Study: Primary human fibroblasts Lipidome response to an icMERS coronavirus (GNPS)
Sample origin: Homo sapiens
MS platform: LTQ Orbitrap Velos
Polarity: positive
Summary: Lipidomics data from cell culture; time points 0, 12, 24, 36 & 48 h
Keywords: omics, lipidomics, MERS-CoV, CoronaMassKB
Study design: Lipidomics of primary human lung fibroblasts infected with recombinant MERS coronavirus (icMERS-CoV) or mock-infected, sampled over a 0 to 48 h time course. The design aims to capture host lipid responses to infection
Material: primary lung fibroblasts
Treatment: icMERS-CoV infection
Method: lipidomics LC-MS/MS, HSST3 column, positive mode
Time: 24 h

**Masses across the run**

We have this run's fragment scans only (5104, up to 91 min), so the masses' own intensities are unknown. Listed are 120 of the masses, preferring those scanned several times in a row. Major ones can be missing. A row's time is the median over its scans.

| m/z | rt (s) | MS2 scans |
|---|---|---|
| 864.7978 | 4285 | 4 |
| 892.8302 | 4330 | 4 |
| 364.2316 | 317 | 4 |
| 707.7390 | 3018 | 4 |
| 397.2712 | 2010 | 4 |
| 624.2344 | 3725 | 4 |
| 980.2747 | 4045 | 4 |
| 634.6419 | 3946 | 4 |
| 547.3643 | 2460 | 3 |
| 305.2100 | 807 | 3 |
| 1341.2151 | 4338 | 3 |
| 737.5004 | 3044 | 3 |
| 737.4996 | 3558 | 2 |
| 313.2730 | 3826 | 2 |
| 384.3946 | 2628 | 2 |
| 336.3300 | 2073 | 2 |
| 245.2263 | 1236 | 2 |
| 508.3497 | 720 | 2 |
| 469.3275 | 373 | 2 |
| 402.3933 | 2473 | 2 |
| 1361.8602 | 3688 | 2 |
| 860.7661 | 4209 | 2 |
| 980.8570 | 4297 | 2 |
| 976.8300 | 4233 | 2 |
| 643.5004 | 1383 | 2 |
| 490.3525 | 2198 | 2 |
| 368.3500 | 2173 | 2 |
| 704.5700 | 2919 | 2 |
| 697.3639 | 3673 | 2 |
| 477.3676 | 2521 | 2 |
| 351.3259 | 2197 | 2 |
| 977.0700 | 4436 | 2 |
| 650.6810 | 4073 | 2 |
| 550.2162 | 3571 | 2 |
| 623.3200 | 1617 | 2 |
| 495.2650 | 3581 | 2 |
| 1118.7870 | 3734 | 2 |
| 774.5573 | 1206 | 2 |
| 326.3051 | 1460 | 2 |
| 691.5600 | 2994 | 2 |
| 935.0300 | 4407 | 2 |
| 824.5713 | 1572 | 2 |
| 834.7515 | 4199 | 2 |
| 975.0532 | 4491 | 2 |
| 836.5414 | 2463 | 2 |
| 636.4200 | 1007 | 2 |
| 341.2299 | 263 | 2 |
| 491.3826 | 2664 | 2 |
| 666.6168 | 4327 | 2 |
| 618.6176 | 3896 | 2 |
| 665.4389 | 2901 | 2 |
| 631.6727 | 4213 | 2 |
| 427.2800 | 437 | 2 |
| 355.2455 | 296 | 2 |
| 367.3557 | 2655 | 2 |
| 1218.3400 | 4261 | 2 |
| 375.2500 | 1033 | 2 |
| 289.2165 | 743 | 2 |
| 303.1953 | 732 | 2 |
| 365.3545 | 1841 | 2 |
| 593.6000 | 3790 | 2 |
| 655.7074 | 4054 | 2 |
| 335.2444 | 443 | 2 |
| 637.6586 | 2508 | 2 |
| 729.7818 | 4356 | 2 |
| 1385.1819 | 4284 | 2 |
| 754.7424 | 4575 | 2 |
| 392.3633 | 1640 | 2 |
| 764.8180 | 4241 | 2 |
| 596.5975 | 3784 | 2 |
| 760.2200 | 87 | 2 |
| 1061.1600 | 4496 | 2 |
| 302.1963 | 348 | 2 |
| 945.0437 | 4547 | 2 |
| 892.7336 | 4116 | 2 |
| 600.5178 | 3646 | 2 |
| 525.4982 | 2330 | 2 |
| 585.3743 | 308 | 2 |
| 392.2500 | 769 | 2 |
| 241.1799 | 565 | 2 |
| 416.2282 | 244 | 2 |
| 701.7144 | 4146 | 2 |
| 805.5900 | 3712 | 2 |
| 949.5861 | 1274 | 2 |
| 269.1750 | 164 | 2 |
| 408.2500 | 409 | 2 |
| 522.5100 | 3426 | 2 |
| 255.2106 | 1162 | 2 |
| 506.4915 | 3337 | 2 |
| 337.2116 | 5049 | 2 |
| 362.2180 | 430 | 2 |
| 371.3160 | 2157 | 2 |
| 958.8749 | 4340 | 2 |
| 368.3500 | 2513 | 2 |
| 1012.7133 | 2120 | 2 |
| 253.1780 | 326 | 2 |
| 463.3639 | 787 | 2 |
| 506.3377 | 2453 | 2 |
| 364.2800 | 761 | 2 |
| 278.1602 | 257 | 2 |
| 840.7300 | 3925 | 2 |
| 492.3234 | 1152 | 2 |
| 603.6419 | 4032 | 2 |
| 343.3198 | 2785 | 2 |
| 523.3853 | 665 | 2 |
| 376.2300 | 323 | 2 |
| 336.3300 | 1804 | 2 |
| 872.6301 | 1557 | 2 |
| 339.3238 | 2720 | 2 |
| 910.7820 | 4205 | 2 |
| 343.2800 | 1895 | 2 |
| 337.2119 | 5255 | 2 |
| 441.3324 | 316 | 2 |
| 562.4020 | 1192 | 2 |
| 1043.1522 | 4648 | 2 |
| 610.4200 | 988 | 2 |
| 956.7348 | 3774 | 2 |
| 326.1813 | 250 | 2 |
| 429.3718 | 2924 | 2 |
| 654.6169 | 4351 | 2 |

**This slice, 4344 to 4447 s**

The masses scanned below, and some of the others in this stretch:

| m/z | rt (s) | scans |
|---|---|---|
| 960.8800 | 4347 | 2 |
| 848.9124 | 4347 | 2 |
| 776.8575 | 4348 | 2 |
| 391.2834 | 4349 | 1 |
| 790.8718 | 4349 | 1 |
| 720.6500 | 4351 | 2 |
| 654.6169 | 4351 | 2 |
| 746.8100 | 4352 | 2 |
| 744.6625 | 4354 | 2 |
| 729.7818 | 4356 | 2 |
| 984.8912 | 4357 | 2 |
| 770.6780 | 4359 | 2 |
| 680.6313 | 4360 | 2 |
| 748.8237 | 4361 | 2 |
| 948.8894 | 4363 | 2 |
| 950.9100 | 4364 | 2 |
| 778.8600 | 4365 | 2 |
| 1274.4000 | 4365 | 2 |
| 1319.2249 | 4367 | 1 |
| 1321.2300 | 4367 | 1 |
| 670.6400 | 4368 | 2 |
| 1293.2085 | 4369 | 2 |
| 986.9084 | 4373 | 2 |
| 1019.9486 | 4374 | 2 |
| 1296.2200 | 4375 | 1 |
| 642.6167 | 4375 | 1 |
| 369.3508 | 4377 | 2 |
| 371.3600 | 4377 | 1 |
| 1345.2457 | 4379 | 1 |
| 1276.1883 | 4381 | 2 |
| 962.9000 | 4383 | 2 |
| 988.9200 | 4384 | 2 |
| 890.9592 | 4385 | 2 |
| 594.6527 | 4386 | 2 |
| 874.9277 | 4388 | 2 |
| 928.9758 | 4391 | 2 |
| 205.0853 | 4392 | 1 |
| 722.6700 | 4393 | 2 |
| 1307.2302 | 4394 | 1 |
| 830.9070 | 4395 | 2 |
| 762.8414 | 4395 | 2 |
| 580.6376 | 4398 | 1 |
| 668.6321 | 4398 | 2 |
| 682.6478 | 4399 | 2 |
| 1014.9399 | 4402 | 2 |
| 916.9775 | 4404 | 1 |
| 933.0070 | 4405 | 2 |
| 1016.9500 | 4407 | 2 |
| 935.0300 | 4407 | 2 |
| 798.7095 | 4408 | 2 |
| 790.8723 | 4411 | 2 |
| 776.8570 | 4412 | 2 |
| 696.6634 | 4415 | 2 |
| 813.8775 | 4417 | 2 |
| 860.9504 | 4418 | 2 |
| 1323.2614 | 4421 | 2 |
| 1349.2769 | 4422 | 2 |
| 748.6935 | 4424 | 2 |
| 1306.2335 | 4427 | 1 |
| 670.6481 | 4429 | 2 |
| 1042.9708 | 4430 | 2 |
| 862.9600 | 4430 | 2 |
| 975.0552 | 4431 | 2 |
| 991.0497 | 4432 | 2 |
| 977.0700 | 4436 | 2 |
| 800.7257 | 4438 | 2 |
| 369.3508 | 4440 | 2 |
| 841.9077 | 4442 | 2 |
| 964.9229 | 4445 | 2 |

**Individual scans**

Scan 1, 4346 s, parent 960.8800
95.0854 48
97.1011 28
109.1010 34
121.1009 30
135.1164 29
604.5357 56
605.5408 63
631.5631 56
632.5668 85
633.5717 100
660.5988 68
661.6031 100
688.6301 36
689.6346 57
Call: Ion formula probably C61H116NO6+. What was isolated is the M+2 isotope of that ion. Confidence 0.64.

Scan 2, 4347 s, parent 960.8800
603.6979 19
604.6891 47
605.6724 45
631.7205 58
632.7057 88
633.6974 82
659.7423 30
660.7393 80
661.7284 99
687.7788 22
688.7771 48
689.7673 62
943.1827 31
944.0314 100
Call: Ion formula probably C61H116NO6+. What was isolated is the M+2 isotope of that ion.

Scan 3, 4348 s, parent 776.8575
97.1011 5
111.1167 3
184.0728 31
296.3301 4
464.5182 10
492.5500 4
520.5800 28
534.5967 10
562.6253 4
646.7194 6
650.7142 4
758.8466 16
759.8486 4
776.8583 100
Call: Precursor loses H2O to 758.8466. By mass alone: 111.1167 C8H15+, 97.1011 C7H13+.

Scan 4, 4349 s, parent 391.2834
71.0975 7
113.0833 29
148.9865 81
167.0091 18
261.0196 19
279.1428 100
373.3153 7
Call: Ion formula probably C22H40NaO4+. This scan alone may not settle the call. Much of the strong signal is not assigned to this ion.

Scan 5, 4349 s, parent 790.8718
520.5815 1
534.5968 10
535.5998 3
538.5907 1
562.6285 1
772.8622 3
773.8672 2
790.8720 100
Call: [M+H]+ of C54H111NO; a weak lead is N,N-dioctadecyloctadecan-1-amine oxide, CCCCCCCCCCCCCCCCCC[N+]([O-])(CCCCCCCCCCCCCCCCCC)CCCCCCCCCCCCCCCCCC or something close to it. Confidence 0.60.
Assigned peaks:
- m/z 520.5815 C36H74N+
- m/z 534.5968 C37H76N+
- m/z 538.5907 C36H76NO+
- m/z 562.6285 C39H80N+
- m/z 772.8622 C54H110N+
- m/z 790.8720 C54H112NO+ precursor

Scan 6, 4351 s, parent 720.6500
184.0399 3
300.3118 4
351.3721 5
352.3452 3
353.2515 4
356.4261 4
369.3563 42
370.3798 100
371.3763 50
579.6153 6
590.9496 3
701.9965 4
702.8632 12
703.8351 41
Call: Ion formula probably C45H86NO5+. This scan alone may not settle the call. Confidence 0.80.

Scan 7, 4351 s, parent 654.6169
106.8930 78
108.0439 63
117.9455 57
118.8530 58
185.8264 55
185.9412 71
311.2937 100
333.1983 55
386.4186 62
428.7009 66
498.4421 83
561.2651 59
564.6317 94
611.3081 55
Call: Ion formula probably C44H80NO2+.

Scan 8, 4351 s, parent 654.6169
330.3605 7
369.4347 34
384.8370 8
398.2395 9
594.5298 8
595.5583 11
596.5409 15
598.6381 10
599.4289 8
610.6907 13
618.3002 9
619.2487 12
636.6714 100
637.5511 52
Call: Ion formula probably C44H80NO2+. This scan alone may not settle the call.

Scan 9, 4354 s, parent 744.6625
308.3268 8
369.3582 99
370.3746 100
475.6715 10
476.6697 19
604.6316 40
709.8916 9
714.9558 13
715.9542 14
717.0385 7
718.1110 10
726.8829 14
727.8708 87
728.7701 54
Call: Ion formula probably C51H86NO2+.

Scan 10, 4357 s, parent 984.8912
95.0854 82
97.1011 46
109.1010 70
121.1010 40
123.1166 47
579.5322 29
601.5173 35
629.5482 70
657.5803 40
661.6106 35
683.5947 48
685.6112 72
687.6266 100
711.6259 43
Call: Lipid: TG 60:4 (C63H114O6, [M+NH4]+).
Assigned peaks:
- m/z 95.0854 C7H11+
- m/z 97.1011 C7H13+
- m/z 109.1010 C8H13+
- m/z 121.1010 C9H13+
- m/z 123.1166 C9H15+
- m/z 579.5322 C37H71O4+
- m/z 601.5173 C39H69O4+
- m/z 629.5482 C41H73O4+
- m/z 657.5803 C43H77O4+
- m/z 661.6106 C43H81O4+
- m/z 683.5947 C45H79O4+
- m/z 685.6112 C45H81O4+
- m/z 687.6266 C45H83O4+
- m/z 711.6259 C47H83O4+

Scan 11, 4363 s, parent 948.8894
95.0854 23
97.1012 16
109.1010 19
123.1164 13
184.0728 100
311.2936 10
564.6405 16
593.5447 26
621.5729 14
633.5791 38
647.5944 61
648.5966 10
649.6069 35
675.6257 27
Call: Lipid: TG 57:1 (C60H114O6, [M+NH4]+). Sum composition; the individual chains are not resolved.
Assigned peaks:
- m/z 95.0854 C7H11+
- m/z 97.1012 C7H13+
- m/z 109.1010 C8H13+
- m/z 123.1164 C9H15+
- m/z 311.2936 C20H39O2+
- m/z 564.6405 C39H82N+
- m/z 593.5447 C38H73O4+
- m/z 633.5791 C41H77O4+
- m/z 647.5944 C42H79O4+
- m/z 649.6069 C42H81O4+
- m/z 675.6257 C44H83O4+

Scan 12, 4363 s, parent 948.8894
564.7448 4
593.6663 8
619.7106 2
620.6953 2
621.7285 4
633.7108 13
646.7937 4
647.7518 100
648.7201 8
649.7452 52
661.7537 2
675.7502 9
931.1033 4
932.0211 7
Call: Ion formula probably C60H118NO6+. This scan alone may not settle the call.

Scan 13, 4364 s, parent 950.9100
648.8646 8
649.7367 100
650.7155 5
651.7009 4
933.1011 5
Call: Ion formula probably C60H120NO6+. This scan alone may not settle the call.

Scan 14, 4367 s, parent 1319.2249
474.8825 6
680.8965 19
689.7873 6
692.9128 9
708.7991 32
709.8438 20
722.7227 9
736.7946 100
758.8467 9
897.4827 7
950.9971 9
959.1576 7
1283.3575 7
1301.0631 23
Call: Ion formula probably C90H160NO4+. This ion alone may not settle the call. Much of the strong signal is not assigned to this ion.

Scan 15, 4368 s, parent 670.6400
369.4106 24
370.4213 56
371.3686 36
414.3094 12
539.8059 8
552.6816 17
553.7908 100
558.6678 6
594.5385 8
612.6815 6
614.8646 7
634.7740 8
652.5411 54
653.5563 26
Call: Likely inorganic or metal-containing ion. This scan alone may not settle the call. Confidence 0.69.

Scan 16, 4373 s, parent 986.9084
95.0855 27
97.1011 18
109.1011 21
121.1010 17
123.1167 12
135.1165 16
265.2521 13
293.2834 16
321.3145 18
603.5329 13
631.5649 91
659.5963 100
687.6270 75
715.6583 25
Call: [M+NH4]+ of TG 60:3, C63H116O6 (rule-based lipid annotation).
Assigned peaks:
- m/z 95.0855 C7H11+
- m/z 97.1011 C7H13+
- m/z 109.1011 C8H13+
- m/z 121.1010 C9H13+
- m/z 123.1167 C9H15+
- m/z 135.1165 C10H15+
- m/z 265.2521 C18H33O+
- m/z 293.2834 C20H37O+
- m/z 321.3145 C22H41O+
- m/z 603.5329 C39H71O4+
- m/z 631.5649 C41H75O4+
- m/z 659.5963 C43H79O4+
- m/z 687.6270 C45H83O4+
- m/z 715.6583 C47H87O4+

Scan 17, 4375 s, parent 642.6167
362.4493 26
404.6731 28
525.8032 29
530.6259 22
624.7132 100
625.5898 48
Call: Ion formula probably C43H80NO2+. This scan alone may not settle the call.

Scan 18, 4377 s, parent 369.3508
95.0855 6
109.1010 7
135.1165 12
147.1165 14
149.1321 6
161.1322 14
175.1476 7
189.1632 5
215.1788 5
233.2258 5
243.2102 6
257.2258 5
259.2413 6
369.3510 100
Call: The ion is C27H45+. Confidence 1.00. Likely class: Steroids and steroid derivatives.
Assigned peaks:
- m/z 95.0855 C7H11+
- m/z 109.1010 C8H13+
- m/z 135.1165 C10H15+
- m/z 147.1165 C11H15+
- m/z 149.1321 C11H17+
- m/z 161.1322 C12H17+
- m/z 175.1476 C13H19+
- m/z 189.1632 C14H21+
- m/z 215.1788 C16H23+
- m/z 233.2258 C17H29+
- m/z 243.2102 C18H27+
- m/z 257.2258 C19H29+
- m/z 259.2413 C19H31+
- m/z 369.3510 C27H45+ precursor

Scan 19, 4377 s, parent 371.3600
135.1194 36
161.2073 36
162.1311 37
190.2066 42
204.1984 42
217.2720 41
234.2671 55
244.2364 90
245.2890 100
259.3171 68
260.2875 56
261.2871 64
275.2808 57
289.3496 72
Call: No annotation.

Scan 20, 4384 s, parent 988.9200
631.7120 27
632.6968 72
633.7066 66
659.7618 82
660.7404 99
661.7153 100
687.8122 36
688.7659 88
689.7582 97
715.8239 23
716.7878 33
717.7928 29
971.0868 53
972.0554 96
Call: Ion formula probably C63H122NO6+.

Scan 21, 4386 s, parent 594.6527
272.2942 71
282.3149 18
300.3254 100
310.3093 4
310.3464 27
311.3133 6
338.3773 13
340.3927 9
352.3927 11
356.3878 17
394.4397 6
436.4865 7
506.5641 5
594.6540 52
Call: The ion is C40H84NO+. Confidence 0.97. Likely class: Organonitrogen compounds.
Assigned peaks:
- m/z 272.2942 C17H38NO+
- m/z 282.3149 C19H40N+
- m/z 300.3254 C19H42NO+
- m/z 310.3464 C21H44N+
- m/z 338.3773 C23H48N+
- m/z 340.3927 C23H50N+
- m/z 352.3927 C24H50N+
- m/z 356.3878 C23H50NO+
- m/z 394.4397 C27H56N+
- m/z 436.4865 C30H62N+
- m/z 506.5641 C35H72N+
- m/z 594.6540 C40H84NO+ precursor

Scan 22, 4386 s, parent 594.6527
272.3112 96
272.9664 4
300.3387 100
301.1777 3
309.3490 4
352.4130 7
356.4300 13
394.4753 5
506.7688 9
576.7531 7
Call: The ion is C40H84NO+. This scan alone may not settle the call. Much of the strong signal is not assigned to this ion.

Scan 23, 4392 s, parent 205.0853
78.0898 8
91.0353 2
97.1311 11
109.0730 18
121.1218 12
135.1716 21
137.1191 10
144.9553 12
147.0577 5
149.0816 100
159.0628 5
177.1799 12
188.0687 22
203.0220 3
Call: The ion is C12H13O3+. This scan alone may not settle the call. Much of the strong signal is not assigned to this ion.

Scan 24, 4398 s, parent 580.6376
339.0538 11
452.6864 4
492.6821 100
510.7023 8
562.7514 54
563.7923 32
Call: Likely inorganic or metal-containing ion. Confidence 0.80.

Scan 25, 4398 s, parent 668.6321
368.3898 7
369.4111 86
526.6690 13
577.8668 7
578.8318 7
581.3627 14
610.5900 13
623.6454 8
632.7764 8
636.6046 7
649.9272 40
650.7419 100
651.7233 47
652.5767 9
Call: Ion formula probably C45H82NO2+. This scan alone may not settle the call.

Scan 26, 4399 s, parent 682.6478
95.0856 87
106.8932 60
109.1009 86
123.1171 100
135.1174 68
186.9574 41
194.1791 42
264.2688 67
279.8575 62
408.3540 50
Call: The ion is C46H84NO2+. Confidence 0.93.
Assigned peaks:
- m/z 95.0856 C7H11+
- m/z 109.1009 C8H13+
- m/z 123.1171 C9H15+
- m/z 135.1174 C10H15+
- m/z 264.2688 C18H34N+

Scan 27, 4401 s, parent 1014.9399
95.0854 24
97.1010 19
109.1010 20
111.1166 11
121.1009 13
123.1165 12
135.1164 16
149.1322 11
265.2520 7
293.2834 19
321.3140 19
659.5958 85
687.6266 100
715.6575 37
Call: Level 3: TG 62:3 | C65H120O6 | [M+NH4]+.
Assigned peaks:
- m/z 95.0854 C7H11+
- m/z 97.1010 C7H13+
- m/z 109.1010 C8H13+
- m/z 111.1166 C8H15+
- m/z 121.1009 C9H13+
- m/z 123.1165 C9H15+
- m/z 135.1164 C10H15+
- m/z 149.1322 C11H17+
- m/z 265.2520 C18H33O+
- m/z 293.2834 C20H37O+
- m/z 321.3140 C22H41O+
- m/z 659.5958 C43H79O4+
- m/z 687.6266 C45H83O4+
- m/z 715.6575 C47H87O4+

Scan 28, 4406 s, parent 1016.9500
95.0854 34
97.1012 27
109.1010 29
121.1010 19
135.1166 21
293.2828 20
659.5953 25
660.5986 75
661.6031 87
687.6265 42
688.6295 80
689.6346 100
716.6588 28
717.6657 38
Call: Precursor ion composition C65H126NO6+; no structure assigned.
Assigned peaks:
- m/z 95.0854 C7H11+
- m/z 97.1012 C7H13+
- m/z 109.1010 C8H13+
- m/z 121.1010 C9H13+
- m/z 135.1166 C10H15+
- m/z 293.2828 C20H37O+
- m/z 659.5953 C43H79O4+
- m/z 687.6265 C45H83O4+
- m/z 716.6588 C46H86NO4+

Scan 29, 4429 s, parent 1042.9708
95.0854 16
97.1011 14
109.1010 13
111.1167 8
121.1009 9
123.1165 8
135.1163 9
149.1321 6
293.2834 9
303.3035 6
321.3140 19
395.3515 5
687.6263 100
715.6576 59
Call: Likely formula C67H124O6 ([M+NH4]+, ion C67H128NO6+). Confidence 0.99. Likely class: Glycerolipids.
Assigned peaks:
- m/z 95.0854 C7H11+
- m/z 97.1011 C7H13+
- m/z 109.1010 C8H13+
- m/z 111.1167 C8H15+
- m/z 121.1009 C9H13+
- m/z 123.1165 C9H15+
- m/z 135.1163 C10H15+
- m/z 149.1321 C11H17+
- m/z 293.2834 C20H37O+
- m/z 303.3035 C22H39+
- m/z 321.3140 C22H41O+
- m/z 395.3515 C25H47O3+
- m/z 687.6263 C45H83O4+
- m/z 715.6576 C47H87O4+

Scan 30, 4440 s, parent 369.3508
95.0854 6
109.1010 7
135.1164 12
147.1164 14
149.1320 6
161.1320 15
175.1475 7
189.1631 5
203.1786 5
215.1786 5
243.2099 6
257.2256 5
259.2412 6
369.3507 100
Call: The ion is C27H45+. Confidence 1.00. Likely class: Steroids and steroid derivatives.
Assigned peaks:
- m/z 95.0854 C7H11+
- m/z 109.1010 C8H13+
- m/z 135.1164 C10H15+
- m/z 147.1164 C11H15+
- m/z 149.1320 C11H17+
- m/z 161.1320 C12H17+
- m/z 175.1475 C13H19+
- m/z 189.1631 C14H21+
- m/z 203.1786 C15H23+
- m/z 215.1786 C16H23+
- m/z 243.2099 C18H27+
- m/z 257.2256 C19H29+
- m/z 259.2412 C19H31+
- m/z 369.3507 C27H45+ precursor

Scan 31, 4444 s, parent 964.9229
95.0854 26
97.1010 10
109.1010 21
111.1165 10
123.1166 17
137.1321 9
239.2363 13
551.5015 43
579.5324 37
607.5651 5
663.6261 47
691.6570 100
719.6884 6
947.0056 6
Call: triacylglycerol; TG 58:0; C61H118O6; [M+NH4]+.
Assigned peaks:
- m/z 95.0854 C7H11+
- m/z 97.1010 C7H13+
- m/z 109.1010 C8H13+
- m/z 111.1165 C8H15+
- m/z 123.1166 C9H15+
- m/z 137.1321 C10H17+
- m/z 239.2363 C16H31O+
- m/z 551.5015 C35H67O4+
- m/z 579.5324 C37H71O4+
- m/z 607.5651 C39H75O4+
- m/z 663.6261 C43H83O4+
- m/z 691.6570 C45H87O4+
- m/z 719.6884 C47H91O4+

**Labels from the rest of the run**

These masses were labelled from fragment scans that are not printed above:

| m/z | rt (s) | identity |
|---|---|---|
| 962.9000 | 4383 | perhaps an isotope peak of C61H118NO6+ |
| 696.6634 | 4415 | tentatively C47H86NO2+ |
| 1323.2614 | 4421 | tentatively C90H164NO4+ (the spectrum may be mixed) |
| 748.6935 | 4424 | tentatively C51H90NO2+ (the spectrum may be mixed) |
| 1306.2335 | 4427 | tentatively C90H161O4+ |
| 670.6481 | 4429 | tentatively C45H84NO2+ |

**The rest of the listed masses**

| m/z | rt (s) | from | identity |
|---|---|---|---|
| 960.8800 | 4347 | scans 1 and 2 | perhaps an isotope peak of C61H116NO6+ |
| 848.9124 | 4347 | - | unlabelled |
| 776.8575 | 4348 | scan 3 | unlabelled |
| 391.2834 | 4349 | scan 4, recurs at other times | tentatively C22H40NaO4+ (the spectrum may be mixed) (perhaps background, or a peak's tail) |
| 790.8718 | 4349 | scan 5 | tentatively N,N-dioctadecyloctadecan-1-amine oxide or an isomer, C54H111NO [M+H]+, usually a lab contaminant |
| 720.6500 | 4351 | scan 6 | tentatively C45H86NO5+ |
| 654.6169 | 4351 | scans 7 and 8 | tentatively C44H80NO2+ |
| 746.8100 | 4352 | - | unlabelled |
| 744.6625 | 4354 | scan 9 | tentatively C51H86NO2+ |
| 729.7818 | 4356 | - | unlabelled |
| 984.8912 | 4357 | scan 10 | TG 60:4, C63H114O6 [M+NH4]+ |
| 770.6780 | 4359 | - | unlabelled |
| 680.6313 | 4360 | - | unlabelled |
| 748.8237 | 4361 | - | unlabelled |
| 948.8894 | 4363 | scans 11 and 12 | TG 57:1, C60H114O6 [M+NH4]+ |
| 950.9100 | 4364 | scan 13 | tentatively C60H120NO6+ |
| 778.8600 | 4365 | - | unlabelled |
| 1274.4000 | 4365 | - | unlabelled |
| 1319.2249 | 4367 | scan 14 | tentatively C90H160NO4+ (the spectrum may be mixed) |
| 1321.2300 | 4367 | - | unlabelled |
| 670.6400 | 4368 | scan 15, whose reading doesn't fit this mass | unlabelled |
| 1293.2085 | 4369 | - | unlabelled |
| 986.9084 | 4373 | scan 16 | TG 60:3, C63H116O6 [M+NH4]+ |
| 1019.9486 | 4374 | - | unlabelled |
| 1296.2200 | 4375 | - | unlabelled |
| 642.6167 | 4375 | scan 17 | tentatively C43H80NO2+ |
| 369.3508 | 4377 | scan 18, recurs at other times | C27H45+ (perhaps background, or a peak's tail) |
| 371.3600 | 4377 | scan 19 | unlabelled |
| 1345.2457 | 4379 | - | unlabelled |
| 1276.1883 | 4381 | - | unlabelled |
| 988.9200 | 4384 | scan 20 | tentatively C63H122NO6+ |
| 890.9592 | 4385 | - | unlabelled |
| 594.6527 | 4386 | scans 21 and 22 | C40H84NO+ |
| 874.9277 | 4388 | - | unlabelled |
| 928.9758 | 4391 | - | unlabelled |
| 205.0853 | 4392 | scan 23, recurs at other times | probably C12H13O3+ (the spectrum may be mixed) (perhaps background, or a peak's tail) |
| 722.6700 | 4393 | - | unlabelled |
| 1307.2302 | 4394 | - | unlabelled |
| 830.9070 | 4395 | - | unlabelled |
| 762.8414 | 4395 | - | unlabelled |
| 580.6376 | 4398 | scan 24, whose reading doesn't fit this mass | unlabelled |
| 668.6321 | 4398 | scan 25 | tentatively C45H82NO2+ |
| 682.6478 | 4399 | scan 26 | C46H84NO2+ |
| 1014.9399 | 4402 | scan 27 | TG 62:3, C65H120O6 [M+NH4]+ |
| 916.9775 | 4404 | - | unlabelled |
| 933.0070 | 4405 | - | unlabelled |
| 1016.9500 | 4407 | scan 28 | C65H126NO6+ |
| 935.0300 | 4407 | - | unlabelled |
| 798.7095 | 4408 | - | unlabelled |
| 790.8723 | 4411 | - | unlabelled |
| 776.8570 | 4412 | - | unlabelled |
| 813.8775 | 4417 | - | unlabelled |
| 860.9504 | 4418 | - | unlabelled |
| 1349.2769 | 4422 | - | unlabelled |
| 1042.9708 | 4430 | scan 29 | probably C67H124O6 [M+NH4]+ |
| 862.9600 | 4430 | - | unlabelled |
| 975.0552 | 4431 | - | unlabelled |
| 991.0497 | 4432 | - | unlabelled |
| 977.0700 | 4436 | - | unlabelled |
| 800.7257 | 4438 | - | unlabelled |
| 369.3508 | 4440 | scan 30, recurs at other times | C27H45+ (perhaps background, or a peak's tail) |
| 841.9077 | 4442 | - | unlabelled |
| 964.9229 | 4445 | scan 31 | TG 58:0, C61H118O6 [M+NH4]+ |